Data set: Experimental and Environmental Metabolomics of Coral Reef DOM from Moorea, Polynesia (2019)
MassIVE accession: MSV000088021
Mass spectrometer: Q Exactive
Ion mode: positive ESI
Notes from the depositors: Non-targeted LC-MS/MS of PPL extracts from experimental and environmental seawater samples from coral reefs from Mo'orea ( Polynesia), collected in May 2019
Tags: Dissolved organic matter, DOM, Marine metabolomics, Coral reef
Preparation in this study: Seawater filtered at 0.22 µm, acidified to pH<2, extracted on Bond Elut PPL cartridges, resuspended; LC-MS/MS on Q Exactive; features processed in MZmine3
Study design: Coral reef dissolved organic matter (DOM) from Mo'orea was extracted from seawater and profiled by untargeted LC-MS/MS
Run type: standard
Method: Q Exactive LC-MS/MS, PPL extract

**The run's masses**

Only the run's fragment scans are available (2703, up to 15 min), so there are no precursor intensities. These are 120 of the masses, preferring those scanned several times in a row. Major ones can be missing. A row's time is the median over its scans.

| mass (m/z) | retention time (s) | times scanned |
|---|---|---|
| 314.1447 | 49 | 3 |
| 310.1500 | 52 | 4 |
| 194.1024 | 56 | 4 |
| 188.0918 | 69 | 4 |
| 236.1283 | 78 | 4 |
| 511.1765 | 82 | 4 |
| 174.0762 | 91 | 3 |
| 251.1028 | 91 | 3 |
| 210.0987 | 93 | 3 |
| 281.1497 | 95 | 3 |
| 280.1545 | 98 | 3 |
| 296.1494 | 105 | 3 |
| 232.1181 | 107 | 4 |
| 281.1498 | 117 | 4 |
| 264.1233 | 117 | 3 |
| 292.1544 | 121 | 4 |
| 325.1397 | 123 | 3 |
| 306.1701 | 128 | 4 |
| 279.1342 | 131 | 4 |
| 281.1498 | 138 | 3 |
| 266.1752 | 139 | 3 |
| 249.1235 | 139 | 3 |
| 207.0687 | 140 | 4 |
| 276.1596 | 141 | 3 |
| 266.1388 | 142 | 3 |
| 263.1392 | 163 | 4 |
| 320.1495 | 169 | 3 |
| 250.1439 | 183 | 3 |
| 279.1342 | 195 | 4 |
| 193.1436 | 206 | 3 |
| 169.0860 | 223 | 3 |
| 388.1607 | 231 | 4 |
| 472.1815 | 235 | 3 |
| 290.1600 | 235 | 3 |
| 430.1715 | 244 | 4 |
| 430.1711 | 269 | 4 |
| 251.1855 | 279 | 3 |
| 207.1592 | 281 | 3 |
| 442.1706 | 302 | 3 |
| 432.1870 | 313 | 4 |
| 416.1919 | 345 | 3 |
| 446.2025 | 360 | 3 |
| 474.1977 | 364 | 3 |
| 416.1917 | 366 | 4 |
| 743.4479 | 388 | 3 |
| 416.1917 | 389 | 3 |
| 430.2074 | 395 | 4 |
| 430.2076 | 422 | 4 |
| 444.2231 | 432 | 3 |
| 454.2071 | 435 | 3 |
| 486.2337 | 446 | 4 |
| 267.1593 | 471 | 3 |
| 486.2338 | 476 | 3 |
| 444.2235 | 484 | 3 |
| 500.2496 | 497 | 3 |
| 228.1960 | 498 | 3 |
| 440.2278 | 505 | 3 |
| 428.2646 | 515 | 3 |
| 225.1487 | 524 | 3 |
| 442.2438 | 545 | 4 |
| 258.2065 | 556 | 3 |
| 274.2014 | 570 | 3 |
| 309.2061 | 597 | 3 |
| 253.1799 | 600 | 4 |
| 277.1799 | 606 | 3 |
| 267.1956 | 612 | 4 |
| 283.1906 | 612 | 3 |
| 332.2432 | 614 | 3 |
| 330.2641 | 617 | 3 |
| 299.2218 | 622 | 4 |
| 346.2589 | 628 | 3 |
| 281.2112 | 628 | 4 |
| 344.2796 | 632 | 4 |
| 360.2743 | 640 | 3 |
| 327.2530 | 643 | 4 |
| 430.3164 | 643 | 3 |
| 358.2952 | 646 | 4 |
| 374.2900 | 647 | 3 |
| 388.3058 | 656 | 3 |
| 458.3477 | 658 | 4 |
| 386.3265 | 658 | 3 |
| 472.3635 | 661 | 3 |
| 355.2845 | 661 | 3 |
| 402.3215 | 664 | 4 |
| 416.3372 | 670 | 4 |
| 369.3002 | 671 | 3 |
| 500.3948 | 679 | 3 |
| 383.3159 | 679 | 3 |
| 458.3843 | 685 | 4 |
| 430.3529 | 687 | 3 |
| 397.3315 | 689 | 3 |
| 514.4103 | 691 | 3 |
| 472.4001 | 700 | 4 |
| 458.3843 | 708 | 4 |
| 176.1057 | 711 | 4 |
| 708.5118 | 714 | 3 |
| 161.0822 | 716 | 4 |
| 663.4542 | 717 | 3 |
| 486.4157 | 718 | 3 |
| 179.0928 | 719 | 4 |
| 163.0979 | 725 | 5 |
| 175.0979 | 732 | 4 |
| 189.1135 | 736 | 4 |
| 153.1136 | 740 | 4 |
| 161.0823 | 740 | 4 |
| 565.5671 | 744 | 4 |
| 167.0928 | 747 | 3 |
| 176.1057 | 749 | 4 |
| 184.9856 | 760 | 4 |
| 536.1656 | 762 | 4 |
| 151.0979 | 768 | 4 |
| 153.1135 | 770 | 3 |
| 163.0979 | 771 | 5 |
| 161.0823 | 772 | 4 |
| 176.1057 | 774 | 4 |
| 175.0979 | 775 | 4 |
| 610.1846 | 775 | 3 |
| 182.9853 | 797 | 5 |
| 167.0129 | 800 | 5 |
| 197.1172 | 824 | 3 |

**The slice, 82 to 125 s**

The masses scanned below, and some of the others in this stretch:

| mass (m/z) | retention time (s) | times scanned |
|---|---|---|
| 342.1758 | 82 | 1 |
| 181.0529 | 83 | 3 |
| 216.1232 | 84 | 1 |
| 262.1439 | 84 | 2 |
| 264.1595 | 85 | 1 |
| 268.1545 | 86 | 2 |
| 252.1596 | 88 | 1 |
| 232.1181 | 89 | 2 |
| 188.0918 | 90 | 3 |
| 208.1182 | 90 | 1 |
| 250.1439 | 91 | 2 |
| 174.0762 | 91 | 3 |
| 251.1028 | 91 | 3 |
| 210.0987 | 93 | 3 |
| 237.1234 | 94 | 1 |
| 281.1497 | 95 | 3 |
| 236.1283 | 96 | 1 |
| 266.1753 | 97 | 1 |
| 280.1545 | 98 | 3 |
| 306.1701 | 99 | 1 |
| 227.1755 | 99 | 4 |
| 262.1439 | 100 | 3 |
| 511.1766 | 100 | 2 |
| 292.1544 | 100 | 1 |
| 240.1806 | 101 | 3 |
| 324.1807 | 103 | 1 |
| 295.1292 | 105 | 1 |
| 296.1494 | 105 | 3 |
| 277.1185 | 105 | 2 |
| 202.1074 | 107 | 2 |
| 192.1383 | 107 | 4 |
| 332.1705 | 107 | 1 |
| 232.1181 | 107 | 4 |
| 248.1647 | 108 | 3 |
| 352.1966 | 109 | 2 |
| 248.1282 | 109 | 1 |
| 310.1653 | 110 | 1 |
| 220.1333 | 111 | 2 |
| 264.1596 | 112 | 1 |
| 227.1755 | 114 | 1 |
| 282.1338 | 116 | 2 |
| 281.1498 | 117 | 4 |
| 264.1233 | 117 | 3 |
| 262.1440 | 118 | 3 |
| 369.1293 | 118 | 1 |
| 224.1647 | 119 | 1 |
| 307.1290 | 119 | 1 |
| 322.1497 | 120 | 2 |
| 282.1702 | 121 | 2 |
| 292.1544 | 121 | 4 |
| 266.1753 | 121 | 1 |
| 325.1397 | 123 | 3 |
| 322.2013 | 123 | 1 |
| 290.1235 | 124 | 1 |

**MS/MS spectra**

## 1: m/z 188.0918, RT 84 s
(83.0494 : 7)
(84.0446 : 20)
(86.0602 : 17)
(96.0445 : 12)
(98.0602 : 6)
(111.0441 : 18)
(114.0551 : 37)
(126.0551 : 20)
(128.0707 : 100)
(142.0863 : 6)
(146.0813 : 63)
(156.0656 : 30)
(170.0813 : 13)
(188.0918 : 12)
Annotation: The ion is C8H14NO4+. Confidence 1.00. Likely class: Organooxygen compounds.
Peaks:
188.0918 = precursor
170.0813 = C8H12NO3+ (H2O lost)
156.0656 = C7H10NO3+ (CH4O lost)
146.0813 = C6H12NO3+ (C2H2O lost)
142.0863 = C7H12NO2+ (CH2O2 lost)
128.0707 = C6H10NO2+ (C2H4O2 lost)
126.0551 = C6H8NO2+ (C2H6O2 lost)
114.0551 = C5H8NO2+ (C3H6O2 lost)
111.0441 = C6H7O2+ (C2H7NO2 lost)
98.0602 = C5H8NO+ (C3H6O3 lost)
96.0445 = C5H6NO+ (C3H8O3 lost)
86.0602 = C4H8NO+
84.0446 = C4H6NO+
83.0494 = C5H7O+

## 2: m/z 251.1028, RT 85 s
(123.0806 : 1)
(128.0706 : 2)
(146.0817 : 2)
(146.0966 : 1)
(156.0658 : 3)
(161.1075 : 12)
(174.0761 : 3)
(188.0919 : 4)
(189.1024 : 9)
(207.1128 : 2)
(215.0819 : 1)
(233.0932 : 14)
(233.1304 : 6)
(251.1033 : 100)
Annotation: The ion is C12H15N2O4+. Confidence 0.99.
Peaks:
251.1033 = precursor
233.0932 = C12H13N2O3+ (H2O lost)
215.0819 = C12H11N2O2+ (2 H2O lost)
207.1128 = C11H15N2O2+ (CO2 lost)
189.1024 = C11H13N2O+ (CH2O3 lost)
174.0761 = C7H12NO4+ (C5H3N lost)
161.1075 = C10H13N2+ (C2H2O4 lost)
156.0658 = C7H10NO3+ (C5H5NO lost)
146.0966 = C10H12N+
146.0817 = C6H12NO3+
128.0706 = C6H10NO2+
123.0806 = C8H11O+

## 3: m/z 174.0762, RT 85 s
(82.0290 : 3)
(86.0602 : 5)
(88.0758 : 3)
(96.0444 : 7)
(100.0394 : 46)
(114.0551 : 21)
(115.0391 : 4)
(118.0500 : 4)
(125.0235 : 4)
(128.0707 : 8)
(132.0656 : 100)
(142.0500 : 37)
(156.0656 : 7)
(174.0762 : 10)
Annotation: C7H12NO4+; most likely C7H11NO4 as [M+H]+. No structure assigned. Confidence 0.90.
Peaks:
174.0762 = precursor
156.0656 = C7H10NO3+ (H2O lost)
142.0500 = C6H8NO3+ (CH4O lost)
132.0656 = C5H10NO3+ (C2H2O lost)
128.0707 = C6H10NO2+ (CH2O2 lost)
115.0391 = C5H7O3+ (C2H5NO lost)
114.0551 = C5H8NO2+ (C2H4O2 lost)
100.0394 = C4H6NO2+ (C3H6O2 lost)
96.0444 = C5H6NO+ (C2H6O3 lost)
86.0602 = C4H8NO+ (C3H4O3 lost)

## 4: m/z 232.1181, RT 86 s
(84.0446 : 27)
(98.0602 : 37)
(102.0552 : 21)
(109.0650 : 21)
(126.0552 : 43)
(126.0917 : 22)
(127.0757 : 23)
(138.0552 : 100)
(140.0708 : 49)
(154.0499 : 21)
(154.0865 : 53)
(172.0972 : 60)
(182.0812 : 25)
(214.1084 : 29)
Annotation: The ion is C10H18NO5+. Confidence 1.00.
Peaks:
214.1084 = C10H16NO4+ (H2O lost)
182.0812 = C9H12NO3+
172.0972 = C8H14NO3+ (C2H4O2 lost)
154.0865 = C8H12NO2+ (C2H6O3 lost)
154.0499 = C7H8NO3+
140.0708 = C7H10NO2+ (C3H8O3 lost)
138.0552 = C7H8NO2+
127.0757 = C7H11O2+
126.0917 = C7H12NO+
126.0552 = C6H8NO2+
109.0650 = C7H9O+
102.0552 = C4H8NO2+
98.0602 = C5H8NO+
84.0446 = C4H6NO+

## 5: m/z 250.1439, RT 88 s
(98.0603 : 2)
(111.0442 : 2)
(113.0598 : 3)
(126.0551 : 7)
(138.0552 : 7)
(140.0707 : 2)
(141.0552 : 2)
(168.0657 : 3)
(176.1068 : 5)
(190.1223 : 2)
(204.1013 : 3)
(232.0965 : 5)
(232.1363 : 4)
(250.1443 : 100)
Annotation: The ion is C14H20NO3+. Confidence 0.99.
Peaks:
250.1443 = precursor
204.1013 = C12H14NO2+ (C2H6O lost)
190.1223 = C12H16NO+ (C2H4O2 lost)
176.1068 = C11H14NO+ (C3H6O2 lost)
168.0657 = C8H10NO3+ (C6H10 lost)
141.0552 = C7H9O3+
140.0707 = C7H10NO2+
138.0552 = C7H8NO2+
126.0551 = C6H8NO2+
113.0598 = C6H9O2+
111.0442 = C6H7O2+
98.0603 = C5H8NO+

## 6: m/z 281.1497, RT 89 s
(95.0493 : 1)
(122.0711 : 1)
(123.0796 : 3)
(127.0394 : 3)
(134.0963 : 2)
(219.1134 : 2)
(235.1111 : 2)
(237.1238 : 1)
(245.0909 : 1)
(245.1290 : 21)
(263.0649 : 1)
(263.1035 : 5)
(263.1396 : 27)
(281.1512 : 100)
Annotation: The ion is C14H21N2O4+. Confidence 1.00.
Peaks:
281.1512 = precursor
263.1396 = C14H19N2O3+ (H2O lost)
245.1290 = C14H17N2O2+ (2 H2O lost)
237.1238 = C12H17N2O3+ (C2H4O lost)
219.1134 = C12H15N2O2+ (C2H6O2 lost)
134.0963 = C9H12N+
127.0394 = C6H7O3+
95.0493 = C6H7O+

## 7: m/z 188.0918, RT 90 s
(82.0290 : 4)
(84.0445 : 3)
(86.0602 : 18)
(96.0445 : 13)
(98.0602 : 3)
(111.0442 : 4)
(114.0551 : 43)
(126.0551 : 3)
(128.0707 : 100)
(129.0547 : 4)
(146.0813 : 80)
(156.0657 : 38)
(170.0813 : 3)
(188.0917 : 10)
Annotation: The ion is C8H14NO4+. Confidence 1.00. Likely class: Organooxygen compounds.
Peaks:
188.0917 = precursor
156.0657 = C7H10NO3+ (CH4O lost)
146.0813 = C6H12NO3+ (C2H2O lost)
128.0707 = C6H10NO2+ (C2H4O2 lost)
114.0551 = C5H8NO2+ (C3H6O2 lost)
96.0445 = C5H6NO+ (C3H8O3 lost)
86.0602 = C4H8NO+
82.0290 = C4H4NO+

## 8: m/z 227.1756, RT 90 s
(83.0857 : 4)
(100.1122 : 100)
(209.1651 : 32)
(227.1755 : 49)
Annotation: The ion is C12H23N2O2+. Confidence 1.00.
Peaks:
227.1755 = precursor
209.1651 = C12H21N2O+ (H2O lost)
100.1122 = C6H14N+
83.0857 = C6H11+

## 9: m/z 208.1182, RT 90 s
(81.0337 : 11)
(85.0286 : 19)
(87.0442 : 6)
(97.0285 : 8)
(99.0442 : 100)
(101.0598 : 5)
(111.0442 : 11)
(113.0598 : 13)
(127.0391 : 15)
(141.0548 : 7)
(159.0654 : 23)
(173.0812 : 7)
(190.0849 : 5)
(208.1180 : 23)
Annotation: C8H18NO5+; most likely C8H14O5 as [M+NH4]+. No structure assigned. Confidence 0.93.
Peaks:
208.1180 = precursor
173.0812 = C8H13O4+ (H2O + NH3 lost)
159.0654 = C7H11O4+
141.0548 = C7H9O3+
127.0391 = C6H7O3+
113.0598 = C6H9O2+
111.0442 = C6H7O2+
101.0598 = C5H9O2+
99.0442 = C5H7O2+
97.0285 = C5H5O2+
87.0442 = C4H7O2+
85.0286 = C4H5O2+
81.0337 = C5H5O+

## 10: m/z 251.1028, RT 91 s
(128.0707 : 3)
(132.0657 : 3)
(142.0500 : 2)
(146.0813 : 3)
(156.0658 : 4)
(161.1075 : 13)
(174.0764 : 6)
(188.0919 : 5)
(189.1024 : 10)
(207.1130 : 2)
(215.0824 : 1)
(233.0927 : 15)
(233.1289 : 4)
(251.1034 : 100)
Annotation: The ion is C12H15N2O4+. Confidence 0.99.
Peaks:
251.1034 = precursor
233.0927 = C12H13N2O3+ (H2O lost)
215.0824 = C12H11N2O2+ (2 H2O lost)
207.1130 = C11H15N2O2+ (CO2 lost)
189.1024 = C11H13N2O+ (CH2O3 lost)
174.0764 = C7H12NO4+ (C5H3N lost)
161.1075 = C10H13N2+ (C2H2O4 lost)
156.0658 = C7H10NO3+ (C5H5NO lost)
146.0813 = C6H12NO3+
142.0500 = C6H8NO3+
132.0657 = C5H10NO3+
128.0707 = C6H10NO2+

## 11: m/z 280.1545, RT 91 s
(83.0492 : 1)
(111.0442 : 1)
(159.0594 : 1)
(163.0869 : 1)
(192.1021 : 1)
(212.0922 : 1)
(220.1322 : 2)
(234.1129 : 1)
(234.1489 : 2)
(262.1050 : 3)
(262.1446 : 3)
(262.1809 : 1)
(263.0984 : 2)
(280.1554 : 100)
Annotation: The ion is C15H22NO4+. Confidence 0.90.
Peaks:
280.1554 = precursor
262.1446 = C15H20NO3+ (H2O lost)
234.1489 = C14H20NO2+ (CH2O2 lost)
234.1129 = C13H16NO3+ (C2H6O lost)
212.0922 = C10H14NO4+ (C5H8 lost)
192.1021 = C11H14NO2+ (C4H8O2 lost)
111.0442 = C6H7O2+
83.0492 = C5H7O+

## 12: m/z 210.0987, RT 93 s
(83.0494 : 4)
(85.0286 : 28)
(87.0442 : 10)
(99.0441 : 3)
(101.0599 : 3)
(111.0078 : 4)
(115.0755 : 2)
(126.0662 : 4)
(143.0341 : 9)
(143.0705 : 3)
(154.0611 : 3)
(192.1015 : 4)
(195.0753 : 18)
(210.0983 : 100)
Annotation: C8H12N5O2+; most likely C8H11N5O2 as [M+H]+. No structure assigned. Confidence 0.87.
Peaks:
210.0983 = precursor
195.0753 = C7H9N5O2+•
154.0611 = C6H8N3O2+ (C2H4N2 lost)
126.0662 = C5H8N3O+ (C3H4N2O lost)
101.0599 = C5H9O2+
99.0441 = C5H7O2+
87.0442 = C4H7O2+
85.0286 = C4H5O2+
83.0494 = C5H7O+

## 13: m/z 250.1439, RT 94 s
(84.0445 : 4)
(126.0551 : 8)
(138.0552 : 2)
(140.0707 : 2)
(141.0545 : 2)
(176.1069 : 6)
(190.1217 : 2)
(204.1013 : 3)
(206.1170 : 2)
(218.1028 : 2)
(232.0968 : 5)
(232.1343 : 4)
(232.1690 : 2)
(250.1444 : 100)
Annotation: The ion is C14H20NO3+. Confidence 1.00.
Peaks:
250.1444 = precursor
232.1343 = C14H18NO2+ (H2O lost)
206.1170 = C12H16NO2+ (C2H4O lost)
204.1013 = C12H14NO2+ (C2H6O lost)
176.1069 = C11H14NO+ (C3H6O2 lost)
141.0545 = C7H9O3+
140.0707 = C7H10NO2+
138.0552 = C7H8NO2+
126.0551 = C6H8NO2+
84.0445 = C4H6NO+

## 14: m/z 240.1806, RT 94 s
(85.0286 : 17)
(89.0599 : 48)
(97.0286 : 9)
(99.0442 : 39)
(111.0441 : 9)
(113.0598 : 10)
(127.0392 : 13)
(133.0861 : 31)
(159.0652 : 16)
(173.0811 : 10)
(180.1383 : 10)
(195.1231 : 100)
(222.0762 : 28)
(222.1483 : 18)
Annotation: C10H26NO5+; most likely C10H22O5 as [M+NH4]+. No structure assigned. Confidence 0.91.
Peaks:
195.1231 = C8H19O5+ (C2H7N lost)
113.0598 = C6H9O2+
111.0441 = C6H7O2+
99.0442 = C5H7O2+
97.0286 = C5H5O2+
89.0599 = C4H9O2+
85.0286 = C4H5O2+

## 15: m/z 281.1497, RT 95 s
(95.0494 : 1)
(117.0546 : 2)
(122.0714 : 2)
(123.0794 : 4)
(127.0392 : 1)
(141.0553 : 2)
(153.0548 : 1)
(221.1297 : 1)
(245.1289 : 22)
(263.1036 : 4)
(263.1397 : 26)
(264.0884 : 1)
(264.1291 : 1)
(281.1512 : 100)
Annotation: The ion is C14H21N2O4+. Confidence 0.95.
Peaks:
281.1512 = precursor
263.1397 = C14H19N2O3+ (H2O lost)
245.1289 = C14H17N2O2+ (2 H2O lost)
153.0548 = C8H9O3+
141.0553 = C7H9O3+
127.0392 = C6H7O3+
117.0546 = C5H9O3+

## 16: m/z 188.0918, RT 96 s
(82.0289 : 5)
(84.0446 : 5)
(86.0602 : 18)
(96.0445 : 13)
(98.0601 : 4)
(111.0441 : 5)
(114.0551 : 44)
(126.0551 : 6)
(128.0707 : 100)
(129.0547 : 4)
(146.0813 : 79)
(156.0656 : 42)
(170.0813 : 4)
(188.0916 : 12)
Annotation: The ion is C8H14NO4+. Confidence 1.00. Likely class: Organooxygen compounds.
Peaks:
188.0916 = precursor
170.0813 = C8H12NO3+ (H2O lost)
156.0656 = C7H10NO3+ (CH4O lost)
146.0813 = C6H12NO3+ (C2H2O lost)
128.0707 = C6H10NO2+ (C2H4O2 lost)
126.0551 = C6H8NO2+ (C2H6O2 lost)
114.0551 = C5H8NO2+ (C3H6O2 lost)
111.0441 = C6H7O2+ (C2H7NO2 lost)
96.0445 = C5H6NO+ (C3H8O3 lost)
86.0602 = C4H8NO+
84.0446 = C4H6NO+
82.0289 = C4H4NO+

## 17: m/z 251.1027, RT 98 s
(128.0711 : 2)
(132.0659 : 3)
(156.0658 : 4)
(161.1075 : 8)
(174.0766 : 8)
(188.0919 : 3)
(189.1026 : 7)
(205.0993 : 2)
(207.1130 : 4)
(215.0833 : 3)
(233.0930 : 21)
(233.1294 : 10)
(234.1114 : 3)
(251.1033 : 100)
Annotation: The ion is C12H15N2O4+. Confidence 0.99.
Peaks:
251.1033 = precursor
233.0930 = C12H13N2O3+ (H2O lost)
207.1130 = C11H15N2O2+ (CO2 lost)
189.1026 = C11H13N2O+ (CH2O3 lost)
174.0766 = C7H12NO4+ (C5H3N lost)
161.1075 = C10H13N2+ (C2H2O4 lost)
156.0658 = C7H10NO3+ (C5H5NO lost)
132.0659 = C5H10NO3+
128.0711 = C6H10NO2+

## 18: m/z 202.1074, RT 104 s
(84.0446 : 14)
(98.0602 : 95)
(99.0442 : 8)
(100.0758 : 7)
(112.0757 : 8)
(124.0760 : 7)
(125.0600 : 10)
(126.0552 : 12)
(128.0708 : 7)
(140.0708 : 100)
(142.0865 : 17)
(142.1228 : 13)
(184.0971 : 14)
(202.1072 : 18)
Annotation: The ion is C9H16NO4+. Confidence 1.00.
Peaks:
202.1072 = precursor
184.0971 = C9H14NO3+ (H2O lost)
142.0865 = C7H12NO2+ (C2H4O2 lost)
140.0708 = C7H10NO2+ (C2H6O2 lost)
128.0708 = C6H10NO2+ (C3H6O2 lost)
126.0552 = C6H8NO2+ (C3H8O2 lost)
125.0600 = C7H9O2+ (C2H7NO2 lost)
124.0760 = C7H10NO+ (C2H6O3 lost)
112.0757 = C6H10NO+ (C3H6O3 lost)
100.0758 = C5H10NO+
99.0442 = C5H7O2+
98.0602 = C5H8NO+
84.0446 = C4H6NO+

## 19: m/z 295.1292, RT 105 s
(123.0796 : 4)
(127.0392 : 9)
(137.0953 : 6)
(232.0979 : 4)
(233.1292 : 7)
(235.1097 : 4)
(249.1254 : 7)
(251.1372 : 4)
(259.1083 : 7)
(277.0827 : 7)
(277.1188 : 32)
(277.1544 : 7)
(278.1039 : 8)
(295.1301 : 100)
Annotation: The ion is C14H19N2O5+. Confidence 1.00.
Peaks:
295.1301 = precursor
277.1188 = C14H17N2O4+ (H2O lost)
259.1083 = C14H15N2O3+ (2 H2O lost)
233.1292 = C13H17N2O2+ (CH2O3 lost)
232.0979 = C13H14NO3+ (CH5NO2 lost)
137.0953 = C9H13O+
127.0392 = C6H7O3+
123.0796 = C8H11O+

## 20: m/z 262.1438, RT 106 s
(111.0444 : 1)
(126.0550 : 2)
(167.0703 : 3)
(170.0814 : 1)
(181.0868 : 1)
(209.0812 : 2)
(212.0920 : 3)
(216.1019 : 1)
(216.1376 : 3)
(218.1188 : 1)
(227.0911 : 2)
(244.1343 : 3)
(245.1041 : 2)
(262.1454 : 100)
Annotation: The ion is C15H20NO3+. Confidence 0.99.
Peaks:
262.1454 = precursor
244.1343 = C15H18NO2+ (H2O lost)
218.1188 = C13H16NO2+ (C2H4O lost)
216.1376 = C14H18NO+ (CH2O2 lost)
216.1019 = C13H14NO2+ (C2H6O lost)
181.0868 = C10H13O3+ (C5H7N lost)
170.0814 = C8H12NO3+ (C7H8 lost)
167.0703 = C9H11O3+ (C6H9N lost)
126.0550 = C6H8NO2+
111.0444 = C6H7O2+

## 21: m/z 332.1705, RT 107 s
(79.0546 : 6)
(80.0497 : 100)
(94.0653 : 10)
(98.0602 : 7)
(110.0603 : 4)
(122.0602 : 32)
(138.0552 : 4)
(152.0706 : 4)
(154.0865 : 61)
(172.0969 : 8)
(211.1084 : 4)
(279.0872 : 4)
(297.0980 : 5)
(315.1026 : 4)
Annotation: Best ion formula, uncertain: C15H26NO7+. Confidence 0.55.
Peaks:
172.0969 = C8H14NO3+
154.0865 = C8H12NO2+
122.0602 = C7H8NO+
110.0603 = C6H8NO+
98.0602 = C5H8NO+
94.0653 = C6H8N+
80.0497 = C5H6N+
79.0546 = C6H7+

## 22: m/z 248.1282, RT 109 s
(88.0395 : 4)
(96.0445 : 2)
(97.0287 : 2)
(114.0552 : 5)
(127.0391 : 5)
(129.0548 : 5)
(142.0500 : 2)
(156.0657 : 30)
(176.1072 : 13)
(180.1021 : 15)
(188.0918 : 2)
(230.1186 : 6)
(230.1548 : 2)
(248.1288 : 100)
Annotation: The ion is C14H18NO3+. Confidence 0.98.
Peaks:
248.1288 = precursor
230.1186 = C14H16NO2+ (H2O lost)
180.1021 = C10H14NO2+ (C4H4O lost)
176.1072 = C11H14NO+ (C3H4O2 lost)
156.0657 = C7H10NO3+ (C7H8 lost)
142.0500 = C6H8NO3+
129.0548 = C6H9O3+
127.0391 = C6H7O3+
114.0552 = C5H8NO2+
97.0287 = C5H5O2+
96.0445 = C5H6NO+
88.0395 = C3H6NO2+

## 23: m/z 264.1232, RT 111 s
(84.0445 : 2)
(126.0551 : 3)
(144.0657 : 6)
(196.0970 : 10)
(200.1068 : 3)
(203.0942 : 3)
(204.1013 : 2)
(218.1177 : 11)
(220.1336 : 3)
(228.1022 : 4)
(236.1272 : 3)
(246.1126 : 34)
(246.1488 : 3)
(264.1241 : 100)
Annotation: The ion is C14H18NO4+. Confidence 1.00.
Peaks:
264.1241 = precursor
246.1126 = C14H16NO3+ (H2O lost)
228.1022 = C14H14NO2+ (2 H2O lost)
220.1336 = C13H18NO2+ (CO2 lost)
218.1177 = C13H16NO2+ (CH2O2 lost)
204.1013 = C12H14NO2+ (C2H4O2 lost)
200.1068 = C13H14NO+ (CH2O2 + H2O lost)
196.0970 = C10H14NO3+ (C4H4O lost)
144.0657 = C6H10NO3+
126.0551 = C6H8NO2+
84.0445 = C4H6NO+

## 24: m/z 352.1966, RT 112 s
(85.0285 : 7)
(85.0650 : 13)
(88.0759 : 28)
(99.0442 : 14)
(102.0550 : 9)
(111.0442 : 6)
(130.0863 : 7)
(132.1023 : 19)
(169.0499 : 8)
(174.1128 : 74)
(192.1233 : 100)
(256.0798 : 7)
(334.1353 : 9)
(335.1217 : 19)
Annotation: C15H30NO8+; most likely C15H29NO8 as [M+H]+. No structure assigned. Confidence 0.96. Likely class: Organooxygen compounds.
Peaks:
192.1233 = C8H18NO4+
174.1128 = C8H16NO3+
169.0499 = C8H9O4+
132.1023 = C6H14NO2+
130.0863 = C6H12NO2+
111.0442 = C6H7O2+
102.0550 = C4H8NO2+
99.0442 = C5H7O2+
88.0759 = C4H10NO+
85.0650 = C5H9O+
85.0285 = C4H5O2+

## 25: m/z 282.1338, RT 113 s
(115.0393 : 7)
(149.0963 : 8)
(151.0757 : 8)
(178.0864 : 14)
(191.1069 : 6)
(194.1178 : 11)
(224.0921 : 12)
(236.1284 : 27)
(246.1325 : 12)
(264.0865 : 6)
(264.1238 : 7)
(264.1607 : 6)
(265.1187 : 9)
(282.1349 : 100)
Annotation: C14H20NO5+; most likely C14H19NO5 as [M+H]+. No structure assigned. Confidence 0.96.
Peaks:
282.1349 = precursor
264.1238 = C14H18NO4+ (H2O lost)
236.1284 = C13H18NO3+ (CH2O2 lost)
224.0921 = C11H14NO4+ (C3H6O lost)
194.1178 = C11H16NO2+ (C3H4O3 lost)
191.1069 = C12H15O2+ (C2H5NO3 lost)
178.0864 = C10H12NO2+
151.0757 = C9H11O2+
149.0963 = C10H13O+
115.0393 = C5H7O3+

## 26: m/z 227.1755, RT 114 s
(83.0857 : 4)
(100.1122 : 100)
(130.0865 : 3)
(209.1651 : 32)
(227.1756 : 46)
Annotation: The ion is C12H23N2O2+. Confidence 1.00.
Peaks:
227.1756 = precursor
209.1651 = C12H21N2O+ (H2O lost)
100.1122 = C6H14N+

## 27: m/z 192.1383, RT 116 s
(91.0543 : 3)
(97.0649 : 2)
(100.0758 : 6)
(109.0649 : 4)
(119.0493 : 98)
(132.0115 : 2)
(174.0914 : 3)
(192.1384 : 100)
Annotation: The ion is C12H18NO+. Confidence 1.00. Likely class: Benzene and substituted derivatives.
Peaks:
192.1384 = precursor
119.0493 = C8H7O+ (C4H11N lost)
100.0758 = C5H10NO+ (C7H8 lost)

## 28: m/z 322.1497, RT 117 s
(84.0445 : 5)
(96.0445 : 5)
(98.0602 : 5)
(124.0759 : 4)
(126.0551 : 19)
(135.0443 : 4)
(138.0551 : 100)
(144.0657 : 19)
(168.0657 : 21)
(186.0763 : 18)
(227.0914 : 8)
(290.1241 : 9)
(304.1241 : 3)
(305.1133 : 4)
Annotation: C13H24NO8+; most likely C13H23NO8 as [M+H]+. No structure assigned. Confidence 0.97. Likely class: Organooxygen compounds.
Peaks:
290.1241 = C12H20NO7+ (CH4O lost)
227.0914 = C11H15O5+
186.0763 = C8H12NO4+
168.0657 = C8H10NO3+
144.0657 = C6H10NO3+
138.0551 = C7H8NO2+
135.0443 = C8H7O2+
126.0551 = C6H8NO2+
124.0759 = C7H10NO+
98.0602 = C5H8NO+
96.0445 = C5H6NO+
84.0445 = C4H6NO+

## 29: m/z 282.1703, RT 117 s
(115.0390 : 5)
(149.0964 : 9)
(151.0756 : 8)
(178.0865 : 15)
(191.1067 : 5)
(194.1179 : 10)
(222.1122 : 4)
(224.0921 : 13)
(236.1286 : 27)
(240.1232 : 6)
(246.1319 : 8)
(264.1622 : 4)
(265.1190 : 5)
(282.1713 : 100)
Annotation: The ion is C15H24NO4+. Confidence 1.00.
Peaks:
282.1713 = precursor
240.1232 = C12H18NO4+ (C3H6 lost)
236.1286 = C13H18NO3+ (C2H6O lost)
224.0921 = C11H14NO4+ (C4H10 lost)
222.1122 = C12H16NO3+ (C3H8O lost)
194.1179 = C11H16NO2+ (C4H8O2 lost)
191.1067 = C12H15O2+ (C3H9NO2 lost)
178.0865 = C10H12NO2+
151.0756 = C9H11O2+
149.0964 = C10H13O+
115.0390 = C5H7O3+

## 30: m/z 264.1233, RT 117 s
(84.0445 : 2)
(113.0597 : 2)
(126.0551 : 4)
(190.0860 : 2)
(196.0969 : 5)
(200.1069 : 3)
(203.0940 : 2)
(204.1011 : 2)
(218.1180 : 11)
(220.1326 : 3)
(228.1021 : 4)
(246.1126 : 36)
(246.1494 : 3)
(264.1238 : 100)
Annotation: Appears at about the same time as scan 25, and together they fit one molecule, C14H19NO5, as [M+H]+ there and [M+H-H2O]+ here. So this ion is probably C14H18NO4+.
Peaks:
264.1238 = precursor
246.1126 = C14H16NO3+ (H2O lost)
228.1021 = C14H14NO2+ (2 H2O lost)
220.1326 = C13H18NO2+ (CO2 lost)
218.1180 = C13H16NO2+ (CH2O2 lost)
200.1069 = C13H14NO+ (CH2O2 + H2O lost)
196.0969 = C10H14NO3+ (C4H4O lost)
190.0860 = C11H12NO2+ (C3H6O2 lost)
126.0551 = C6H8NO2+
113.0597 = C6H9O2+
84.0445 = C4H6NO+

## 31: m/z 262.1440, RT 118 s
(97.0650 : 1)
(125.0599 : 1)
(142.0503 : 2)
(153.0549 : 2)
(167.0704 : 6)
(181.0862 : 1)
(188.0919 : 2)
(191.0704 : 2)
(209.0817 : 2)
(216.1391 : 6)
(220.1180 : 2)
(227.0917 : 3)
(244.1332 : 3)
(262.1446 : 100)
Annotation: The ion is C15H20NO3+. Confidence 0.91.
Chance of each structure for C15H19NO3 [M+H]+:
0.10 O=C1C=C2C(CCN3C(=O)CC4CCCCC243)CO1
0.90 something else
Peaks:
262.1446 = precursor
244.1332 = C15H18NO2+ (H2O lost)
216.1391 = C14H18NO+ (CH2O2 lost)
191.0704 = C11H11O3+ (C4H9N lost)
181.0862 = C10H13O3+ (C5H7N lost)
167.0704 = C9H11O3+ (C6H9N lost)
153.0549 = C8H9O3+
142.0503 = C6H8NO3+
125.0599 = C7H9O2+
97.0650 = C6H9O+

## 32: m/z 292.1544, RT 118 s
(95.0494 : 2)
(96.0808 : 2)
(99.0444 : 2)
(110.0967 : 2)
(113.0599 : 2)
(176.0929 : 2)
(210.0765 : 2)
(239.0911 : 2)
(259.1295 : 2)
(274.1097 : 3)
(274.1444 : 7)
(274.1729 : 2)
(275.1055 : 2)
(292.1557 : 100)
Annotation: The ion is C16H22NO4+. Confidence 0.96.
Chance of each structure for C16H21NO4 [M+H]+:
0.11 COc1ccc(NC(=O)CC2(CC(=O)O)CCCC2)cc1
0.04 COc1cccc(NC(=O)CC2(CC(=O)O)CCCC2)c1
0.04 CCOC(=O)C1(C(=O)Nc2ccc(OC)cc2)CC1(C)C
0.81 something else
Peaks:
292.1557 = precursor
274.1444 = C16H20NO3+ (H2O lost)
210.0765 = C10H12NO4+ (C6H10 lost)
176.0929 = C7H14NO4+
113.0599 = C6H9O2+
110.0967 = C7H12N+
99.0444 = C5H7O2+
96.0808 = C6H10N+
95.0494 = C6H7O+

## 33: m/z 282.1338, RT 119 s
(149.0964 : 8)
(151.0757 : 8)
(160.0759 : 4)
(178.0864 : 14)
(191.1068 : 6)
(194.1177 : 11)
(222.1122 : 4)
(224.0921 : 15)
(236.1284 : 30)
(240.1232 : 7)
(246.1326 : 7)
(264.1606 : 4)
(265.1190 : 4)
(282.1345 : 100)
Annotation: C14H20NO5+; most likely C14H19NO5 as [M+H]+. No structure assigned. Confidence 0.94. Likely class: Carboxylic acids and derivatives.
Chance of each structure for C14H19NO5 [M+H]+:
0.22 CC(=O)C=CC=C(C)C1CNC(C(=O)O)C1CC(=O)O (in silico)
0.78 something else
Peaks:
282.1345 = precursor
240.1232 = C12H18NO4+ (C2H2O lost)
236.1284 = C13H18NO3+ (CH2O2 lost)
224.0921 = C11H14NO4+ (C3H6O lost)
222.1122 = C12H16NO3+ (C2H4O2 lost)
194.1177 = C11H16NO2+ (C3H4O3 lost)
191.1068 = C12H15O2+ (C2H5NO3 lost)
178.0864 = C10H12NO2+
160.0759 = C10H10NO+
151.0757 = C9H11O2+
149.0964 = C10H13O+

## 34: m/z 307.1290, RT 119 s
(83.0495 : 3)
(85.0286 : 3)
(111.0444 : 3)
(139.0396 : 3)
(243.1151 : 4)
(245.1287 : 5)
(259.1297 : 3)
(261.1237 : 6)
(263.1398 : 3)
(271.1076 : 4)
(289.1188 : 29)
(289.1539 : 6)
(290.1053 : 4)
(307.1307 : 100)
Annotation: The ion is C15H19N2O5+. Confidence 1.00.
Peaks:
307.1307 = precursor
289.1188 = C15H17N2O4+ (H2O lost)
271.1076 = C15H15N2O3+ (2 H2O lost)
263.1398 = C14H19N2O3+ (CO2 lost)
261.1237 = C14H17N2O3+ (CH2O2 lost)
245.1287 = C14H17N2O2+ (CH2O3 lost)
139.0396 = C7H7O3+
111.0444 = C6H7O2+
85.0286 = C4H5O2+
83.0495 = C5H7O+

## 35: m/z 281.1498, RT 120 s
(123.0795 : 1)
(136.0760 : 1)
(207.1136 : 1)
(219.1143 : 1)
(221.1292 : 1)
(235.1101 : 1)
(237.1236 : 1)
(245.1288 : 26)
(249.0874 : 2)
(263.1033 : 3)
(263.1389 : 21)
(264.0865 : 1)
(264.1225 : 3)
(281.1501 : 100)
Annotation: The ion is C14H21N2O4+. Confidence 0.99.
Chance of each structure for C14H20N2O4 [M+H]+:
0.16 NCCCC(NC(Cc1ccccc1)C(=O)O)C(=O)O
0.09 2,5-bis(propylamino)terephthalic acid, CCCNc1cc(C(=O)O)c(NCCC)cc1C(=O)O
0.75 something else
Peaks:
281.1501 = precursor
264.1225 = C14H18NO4+ (NH3 lost)
263.1389 = C14H19N2O3+ (H2O lost)
245.1288 = C14H17N2O2+ (2 H2O lost)
237.1236 = C12H17N2O3+ (C2H4O lost)
221.1292 = C12H17N2O2+ (C2H4O2 lost)
207.1136 = C11H15N2O2+ (C3H6O2 lost)
136.0760 = C8H10NO+

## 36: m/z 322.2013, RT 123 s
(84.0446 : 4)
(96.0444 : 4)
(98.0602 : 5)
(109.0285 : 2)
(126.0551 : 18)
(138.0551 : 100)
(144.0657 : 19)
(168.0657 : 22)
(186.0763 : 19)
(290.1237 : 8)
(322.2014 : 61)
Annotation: The ion is C18H28NO4+. Confidence 0.99.
Peaks:
322.2014 = precursor
186.0763 = C8H12NO4+
168.0657 = C8H10NO3+
144.0657 = C6H10NO3+
138.0551 = C7H8NO2+
126.0551 = C6H8NO2+
98.0602 = C5H8NO+
96.0444 = C5H6NO+

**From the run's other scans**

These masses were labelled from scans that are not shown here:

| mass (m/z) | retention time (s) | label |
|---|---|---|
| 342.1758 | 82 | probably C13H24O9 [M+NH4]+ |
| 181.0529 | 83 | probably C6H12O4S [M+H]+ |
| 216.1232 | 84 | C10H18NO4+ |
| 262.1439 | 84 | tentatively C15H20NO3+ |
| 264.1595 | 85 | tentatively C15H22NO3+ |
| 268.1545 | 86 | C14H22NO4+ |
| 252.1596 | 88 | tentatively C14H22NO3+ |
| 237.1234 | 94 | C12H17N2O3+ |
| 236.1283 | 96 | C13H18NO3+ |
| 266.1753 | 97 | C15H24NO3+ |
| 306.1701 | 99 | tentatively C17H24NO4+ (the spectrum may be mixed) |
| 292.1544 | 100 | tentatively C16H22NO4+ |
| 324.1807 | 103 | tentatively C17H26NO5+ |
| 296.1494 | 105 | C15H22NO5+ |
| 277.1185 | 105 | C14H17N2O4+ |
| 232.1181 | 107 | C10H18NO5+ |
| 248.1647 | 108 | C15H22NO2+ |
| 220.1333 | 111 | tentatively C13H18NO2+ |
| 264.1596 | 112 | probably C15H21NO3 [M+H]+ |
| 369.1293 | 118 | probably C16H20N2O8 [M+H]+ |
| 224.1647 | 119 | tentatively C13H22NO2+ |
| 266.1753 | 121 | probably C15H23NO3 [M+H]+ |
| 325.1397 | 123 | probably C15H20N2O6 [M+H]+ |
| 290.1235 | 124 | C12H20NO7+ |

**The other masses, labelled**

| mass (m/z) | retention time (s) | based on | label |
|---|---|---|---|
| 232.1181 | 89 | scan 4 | C10H18NO5+ |
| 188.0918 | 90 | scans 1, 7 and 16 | C8H14NO4+ |
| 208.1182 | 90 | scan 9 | probably C8H14O5 [M+NH4]+ |
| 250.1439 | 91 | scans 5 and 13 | C14H20NO3+ |
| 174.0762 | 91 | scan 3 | probably C7H11NO4 [M+H]+ |
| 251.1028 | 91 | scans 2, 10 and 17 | C12H15N2O4+ |
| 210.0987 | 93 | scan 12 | probably C8H11N5O2 [M+H]+ |
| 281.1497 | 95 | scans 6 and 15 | C14H21N2O4+ |
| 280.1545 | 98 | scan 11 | C15H22NO4+ |
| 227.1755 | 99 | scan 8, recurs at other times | C12H23N2O2+ (perhaps background, or a peak's tail) |
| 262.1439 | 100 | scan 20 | C15H20NO3+ |
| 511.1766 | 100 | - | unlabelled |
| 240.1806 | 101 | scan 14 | probably C10H22O5 [M+NH4]+ |
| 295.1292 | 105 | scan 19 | C14H19N2O5+ |
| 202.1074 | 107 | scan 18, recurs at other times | C9H16NO4+ (perhaps background, or a peak's tail) |
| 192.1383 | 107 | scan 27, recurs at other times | C12H18NO+ (perhaps background, or a peak's tail) |
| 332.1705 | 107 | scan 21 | tentatively C15H26NO7+ |
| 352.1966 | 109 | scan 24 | probably C15H29NO8 [M+H]+ |
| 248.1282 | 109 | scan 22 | C14H18NO3+ |
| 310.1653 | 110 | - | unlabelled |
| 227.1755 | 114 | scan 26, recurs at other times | C12H23N2O2+ (perhaps background, or a peak's tail) |
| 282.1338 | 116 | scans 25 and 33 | probably C14H19NO5 [M+H]+ |
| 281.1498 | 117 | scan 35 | C14H21N2O4+ |
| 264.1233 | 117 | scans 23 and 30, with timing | probably [M+H-H2O]+ of the molecule that gives 282.1338 (C14H19NO5) |
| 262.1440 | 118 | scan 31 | C15H20NO3+ |
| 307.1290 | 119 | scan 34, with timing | probably [M+H-H2O]+ of the molecule that gives 325.1397 (C15H20N2O6) |
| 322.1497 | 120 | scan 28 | probably C13H23NO8 [M+H]+ |
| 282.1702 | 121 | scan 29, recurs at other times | C15H24NO4+ (perhaps background, or a peak's tail) |
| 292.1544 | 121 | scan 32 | C16H22NO4+ |
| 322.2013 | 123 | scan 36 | C18H28NO4+ |

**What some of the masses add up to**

- At 116 s, 2 masses probably come from one molecule, C14H19NO5: 282.1338 [M+H]+ and 264.1233 [M+H-H2O]+.
- At 123 s, 2 masses probably come from one molecule, C15H20N2O6: 325.1397 [M+H]+ and 307.1290 [M+H-H2O]+.